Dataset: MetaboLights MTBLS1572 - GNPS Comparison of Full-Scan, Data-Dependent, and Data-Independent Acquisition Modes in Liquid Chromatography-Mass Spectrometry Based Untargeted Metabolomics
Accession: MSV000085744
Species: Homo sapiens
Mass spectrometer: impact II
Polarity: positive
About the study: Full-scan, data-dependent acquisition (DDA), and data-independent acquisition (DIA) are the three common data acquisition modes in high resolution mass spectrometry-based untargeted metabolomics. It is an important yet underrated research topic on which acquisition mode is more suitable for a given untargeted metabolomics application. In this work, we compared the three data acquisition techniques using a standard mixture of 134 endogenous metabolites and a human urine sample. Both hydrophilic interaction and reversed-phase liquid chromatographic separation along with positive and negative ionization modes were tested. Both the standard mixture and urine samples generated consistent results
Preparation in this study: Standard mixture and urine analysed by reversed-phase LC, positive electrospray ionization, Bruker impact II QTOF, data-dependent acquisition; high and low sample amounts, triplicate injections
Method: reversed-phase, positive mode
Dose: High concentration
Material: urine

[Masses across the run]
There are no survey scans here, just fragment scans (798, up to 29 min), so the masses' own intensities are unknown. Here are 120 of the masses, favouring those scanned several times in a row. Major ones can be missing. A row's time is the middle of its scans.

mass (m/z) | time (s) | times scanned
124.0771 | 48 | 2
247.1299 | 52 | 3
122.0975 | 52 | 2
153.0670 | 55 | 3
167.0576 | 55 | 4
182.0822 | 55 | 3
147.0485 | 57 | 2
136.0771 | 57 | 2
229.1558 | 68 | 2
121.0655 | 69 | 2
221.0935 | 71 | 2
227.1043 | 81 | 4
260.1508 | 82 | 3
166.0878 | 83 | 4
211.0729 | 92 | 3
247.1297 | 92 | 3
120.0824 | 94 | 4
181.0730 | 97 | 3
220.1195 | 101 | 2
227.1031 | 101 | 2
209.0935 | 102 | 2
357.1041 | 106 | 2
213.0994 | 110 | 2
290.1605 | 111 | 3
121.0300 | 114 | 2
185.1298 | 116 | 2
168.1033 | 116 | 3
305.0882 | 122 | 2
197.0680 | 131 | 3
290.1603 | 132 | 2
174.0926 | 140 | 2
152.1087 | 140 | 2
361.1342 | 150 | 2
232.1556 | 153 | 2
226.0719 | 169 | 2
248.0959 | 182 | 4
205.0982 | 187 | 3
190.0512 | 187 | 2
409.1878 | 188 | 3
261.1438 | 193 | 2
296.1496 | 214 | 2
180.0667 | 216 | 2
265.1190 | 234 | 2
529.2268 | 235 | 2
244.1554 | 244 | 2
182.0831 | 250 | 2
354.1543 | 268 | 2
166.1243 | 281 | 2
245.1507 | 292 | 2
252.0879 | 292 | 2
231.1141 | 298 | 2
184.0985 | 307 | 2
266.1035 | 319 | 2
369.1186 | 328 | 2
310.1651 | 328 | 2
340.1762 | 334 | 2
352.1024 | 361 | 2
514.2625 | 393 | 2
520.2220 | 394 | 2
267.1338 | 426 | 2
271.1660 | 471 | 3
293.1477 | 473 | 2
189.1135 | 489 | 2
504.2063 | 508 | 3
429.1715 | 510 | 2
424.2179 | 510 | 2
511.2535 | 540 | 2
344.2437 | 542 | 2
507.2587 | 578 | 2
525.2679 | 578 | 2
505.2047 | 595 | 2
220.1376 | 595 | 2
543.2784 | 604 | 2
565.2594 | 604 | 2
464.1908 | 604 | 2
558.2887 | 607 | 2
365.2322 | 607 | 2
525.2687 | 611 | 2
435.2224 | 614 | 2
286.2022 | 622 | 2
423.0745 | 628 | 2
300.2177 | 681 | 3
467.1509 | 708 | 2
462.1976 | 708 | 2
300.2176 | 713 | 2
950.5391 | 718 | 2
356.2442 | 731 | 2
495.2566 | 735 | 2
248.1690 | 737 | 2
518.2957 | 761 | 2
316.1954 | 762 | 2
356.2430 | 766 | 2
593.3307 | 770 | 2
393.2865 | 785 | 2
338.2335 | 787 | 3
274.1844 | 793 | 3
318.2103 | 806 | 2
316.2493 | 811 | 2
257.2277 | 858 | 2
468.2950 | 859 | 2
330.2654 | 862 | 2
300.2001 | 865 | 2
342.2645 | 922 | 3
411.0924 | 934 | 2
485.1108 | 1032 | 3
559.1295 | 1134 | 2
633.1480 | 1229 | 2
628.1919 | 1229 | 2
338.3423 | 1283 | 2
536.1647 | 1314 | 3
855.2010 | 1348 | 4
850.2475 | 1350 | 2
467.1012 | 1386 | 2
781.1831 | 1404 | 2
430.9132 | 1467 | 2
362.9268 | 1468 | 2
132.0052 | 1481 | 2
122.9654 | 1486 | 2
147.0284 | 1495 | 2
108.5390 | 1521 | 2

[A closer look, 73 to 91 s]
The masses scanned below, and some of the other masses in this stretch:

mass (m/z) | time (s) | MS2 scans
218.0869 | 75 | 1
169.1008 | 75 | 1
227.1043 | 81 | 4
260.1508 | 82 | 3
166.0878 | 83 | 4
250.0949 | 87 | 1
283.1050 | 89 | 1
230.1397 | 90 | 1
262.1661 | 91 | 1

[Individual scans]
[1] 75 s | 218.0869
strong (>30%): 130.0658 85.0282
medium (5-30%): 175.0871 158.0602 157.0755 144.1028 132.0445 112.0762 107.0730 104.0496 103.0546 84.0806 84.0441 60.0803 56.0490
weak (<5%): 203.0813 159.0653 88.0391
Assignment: Tentative formulas, best first: C9H16NO3S+, score 0.18.

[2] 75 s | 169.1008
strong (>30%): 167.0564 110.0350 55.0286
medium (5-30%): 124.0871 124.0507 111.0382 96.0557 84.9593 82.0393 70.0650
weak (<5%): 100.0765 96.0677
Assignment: Unassigned.

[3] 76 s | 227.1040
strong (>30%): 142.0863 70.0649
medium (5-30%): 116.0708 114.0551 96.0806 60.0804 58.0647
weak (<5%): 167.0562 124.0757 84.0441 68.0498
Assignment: Likely formula C10H14N2O4 ([M+H]+, ion C10H15N2O4+). Confidence 0.86.
Structure candidates for C10H14N2O4 [M+H]+, most likely first: CC1OC(=O)CNC(=O)C2CCCN2C1=O (in silico) (14%); CC1OC(=O)C2CCCN2C(=O)CNC1=O (in silico) (3%); something else (83%)
Peak assignments: 58.0647 C3H8N+; 60.0804 C3H10N+; 68.0498 C4H6N+; 70.0649 C4H8N+; 84.0441 C4H6NO+; 96.0806 C6H10N+; 114.0551 C5H8NO2+; 116.0708 C5H10NO2+; 124.0757 C7H10NO+; 142.0863 C7H12NO2+

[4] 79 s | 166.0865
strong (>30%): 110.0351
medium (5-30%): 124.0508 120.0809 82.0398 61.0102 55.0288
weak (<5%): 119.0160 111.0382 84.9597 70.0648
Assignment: Ion formula C9H12NO2+; adduct and structure open. Confidence 0.91.
Peak assignments: 70.0648 C4H8N+; 120.0809 C8H10N+

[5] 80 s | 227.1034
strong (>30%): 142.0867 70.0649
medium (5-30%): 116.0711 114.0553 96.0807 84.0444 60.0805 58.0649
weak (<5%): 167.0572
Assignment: Likely formula C10H14N2O4 ([M+H]+, ion C10H15N2O4+). Confidence 0.91.
Peak assignments: 58.0649 C3H8N+; 60.0805 C3H10N+; 70.0649 C4H8N+; 84.0444 C4H6NO+; 96.0807 C6H10N+; 114.0553 C5H8NO2+; 116.0711 C5H10NO2+; 142.0867 C7H12NO2+

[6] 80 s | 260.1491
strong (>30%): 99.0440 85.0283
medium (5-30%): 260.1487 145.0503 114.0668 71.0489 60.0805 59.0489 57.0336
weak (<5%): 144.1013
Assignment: Lipid: CAR 5:1;O (C12H21NO5, [M+H]+).
Peak assignments: 57.0336 C3H5O+; 59.0489 C3H7O+; 60.0805 C3H10N+; 71.0489 C4H7O+; 85.0283 C4H5O2+; 99.0440 C5H7O2+; 144.1013 C7H14NO2+; 145.0503 C6H9O4+; 260.1487 C12H22NO5+ precursor

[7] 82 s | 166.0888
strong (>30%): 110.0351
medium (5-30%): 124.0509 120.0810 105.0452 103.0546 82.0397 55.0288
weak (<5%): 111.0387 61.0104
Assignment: Unassigned.

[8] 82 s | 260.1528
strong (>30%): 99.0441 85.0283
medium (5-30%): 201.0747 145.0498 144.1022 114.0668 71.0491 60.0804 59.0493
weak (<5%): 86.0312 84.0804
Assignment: A weak lead: CAR 5:1;O, C12H21NO5, [M+H]+. Confidence 0.55.
Peak assignments: 59.0493 C3H7O+; 60.0804 C3H10N+; 71.0491 C4H7O+; 84.0804 C5H10N+; 85.0283 C4H5O2+; 99.0441 C5H7O2+; 144.1022 C7H14NO2+; 145.0498 C6H9O4+; 201.0747 C9H13O5+

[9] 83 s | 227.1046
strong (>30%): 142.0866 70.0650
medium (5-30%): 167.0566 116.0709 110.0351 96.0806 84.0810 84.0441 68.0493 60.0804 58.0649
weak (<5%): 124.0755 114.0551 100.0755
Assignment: Likely formula C10H14N2O4 ([M+H]+, ion C10H15N2O4+). Confidence 0.76.
Structure candidates for C10H14N2O4 [M+H]+, most likely first: CC1OC(=O)CNC(=O)C2CCCN2C1=O (in silico) (8%); CC1NC(C(=O)N2CCCC2C(=O)O)=CO1 (4%); CC1OC(=O)C2CCCN2C(=O)CNC1=O (in silico) (3%); something else (85%)
Peak assignments: 58.0649 C3H8N+; 60.0804 C3H10N+; 68.0493 C4H6N+; 70.0650 C4H8N+; 84.0441 C4H6NO+; 84.0810 C5H10N+; 96.0806 C6H10N+; 100.0755 C5H10NO+; 114.0551 C5H8NO2+; 116.0709 C5H10NO2+; 124.0755 C7H10NO+; 142.0866 C7H12NO2+

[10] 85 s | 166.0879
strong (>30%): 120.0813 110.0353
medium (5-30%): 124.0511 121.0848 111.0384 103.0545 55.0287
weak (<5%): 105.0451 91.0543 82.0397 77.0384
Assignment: Likely Phenylalanine, NC(Cc1ccccc1)C(=O)O (C9H11NO2, [M+H]+). Confidence 0.82.
Structure candidates for C9H11NO2 [M+H]+, most likely first: Phenylalanine, NC(Cc1ccccc1)C(=O)O (82%); something else (18%)
Peak assignments: 77.0384 C6H5+ phenyl; 91.0543 C7H7+ benzyl/tropylium; 103.0545 C8H7+; 120.0813 C8H10N+ phenylalanine immonium

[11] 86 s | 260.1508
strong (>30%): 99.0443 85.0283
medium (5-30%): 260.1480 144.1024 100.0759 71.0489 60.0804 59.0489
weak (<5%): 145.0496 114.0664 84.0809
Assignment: Level 3: CAR 5:1;O | C12H21NO5 | [M+H]+.
Peak assignments: 59.0489 C3H7O+; 60.0804 C3H10N+; 71.0489 C4H7O+; 84.0809 C5H10N+; 85.0283 C4H5O2+; 99.0443 C5H7O2+; 100.0759 C5H10NO+; 144.1024 C7H14NO2+; 145.0496 C6H9O4+; 260.1480 C12H22NO5+ precursor

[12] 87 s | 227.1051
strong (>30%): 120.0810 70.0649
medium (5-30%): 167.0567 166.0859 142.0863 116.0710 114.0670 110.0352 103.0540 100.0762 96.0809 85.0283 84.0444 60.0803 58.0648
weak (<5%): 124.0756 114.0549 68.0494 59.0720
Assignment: Likely formula C10H14N2O4 ([M+H]+, ion C10H15N2O4+). Confidence 0.80.
Peak assignments: 58.0648 C3H8N+; 60.0803 C3H10N+; 68.0494 C4H6N+; 70.0649 C4H8N+; 84.0444 C4H6NO+; 85.0283 C4H5O2+; 96.0809 C6H10N+; 100.0762 C5H10NO+; 103.0540 C8H7+; 114.0549 C5H8NO2+; 116.0710 C5H10NO2+; 120.0810 C8H10N+; 124.0756 C7H10NO+; 142.0863 C7H12NO2+; 166.0859 C9H12NO2+

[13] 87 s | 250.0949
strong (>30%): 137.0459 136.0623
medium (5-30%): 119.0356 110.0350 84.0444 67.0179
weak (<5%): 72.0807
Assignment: Likely formula C10H11N5O3 ([M+H]+, ion C10H12N5O3+). Confidence 0.85.
Structure candidates for C10H11N5O3 [M+H]+, most likely first: Nc1ncnc2c1ncn2C1OC(CO)C2OC21 (11%); Nc1ncnc2c1ncn2C1C=C(O)C(CO)O1 (in silico) (7%); Nc1ncnc2c1ncn2C1OC(CO)=CC1O (6%); 2-(6-aminopurin-9-yl)-5-methylideneoxolane-3,4-diol, C=C1OC(n2cnc3c(N)ncnc32)C(O)C1O (3%); something else (73%)
Peak assignments: 67.0179 C4H3O+; 84.0444 C4H6NO+; 110.0350 C4H4N3O+; 119.0356 C5H3N4+; 136.0623 C5H6N5+; 137.0459 C5H5N4O+

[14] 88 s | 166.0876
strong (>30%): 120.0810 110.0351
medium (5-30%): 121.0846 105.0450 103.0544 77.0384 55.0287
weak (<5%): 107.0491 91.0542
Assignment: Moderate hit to Phenylalanine, NC(Cc1ccccc1)C(=O)O; C9H11NO2 as [M+H]+. The formula is firmer than the structure. Class: Organic acids and derivatives / Carboxylic acids and derivatives.
Peak assignments: 77.0384 C6H5+; 91.0542 C7H7+; 103.0544 C8H7+; 107.0491 C7H7O+; 120.0810 C8H10N+

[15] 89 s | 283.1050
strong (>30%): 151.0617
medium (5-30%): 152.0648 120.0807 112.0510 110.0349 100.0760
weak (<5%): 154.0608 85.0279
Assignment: Formula C11H14N4O5, ion [M+H]+. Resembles 1-Methylinosine (Cn1cnc2c(ncn2C2OC(CO)C(O)C2O)c1=O) but not peak for peak; possibly an isomer.
Peak assignments: 110.0349 C4H4N3O+; 112.0510 C4H6N3O+; 151.0617 C6H7N4O+

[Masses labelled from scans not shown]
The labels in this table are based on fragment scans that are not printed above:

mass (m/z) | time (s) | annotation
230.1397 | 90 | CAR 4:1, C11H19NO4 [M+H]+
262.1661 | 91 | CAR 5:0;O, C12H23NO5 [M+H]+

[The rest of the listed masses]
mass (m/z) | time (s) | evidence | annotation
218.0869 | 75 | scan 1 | unknown
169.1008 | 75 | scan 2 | unknown
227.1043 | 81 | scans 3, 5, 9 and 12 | probably C10H14N2O4 [M+H]+
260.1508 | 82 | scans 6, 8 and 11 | CAR 5:1;O, C12H21NO5 [M+H]+
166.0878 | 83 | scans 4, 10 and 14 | likely Phenylalanine, C9H11NO2 [M+H]+
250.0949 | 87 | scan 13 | probably C10H11N5O3 [M+H]+
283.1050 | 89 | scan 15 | tentatively 1-Methylinosine or an isomer, C11H14N4O5 [M+H]+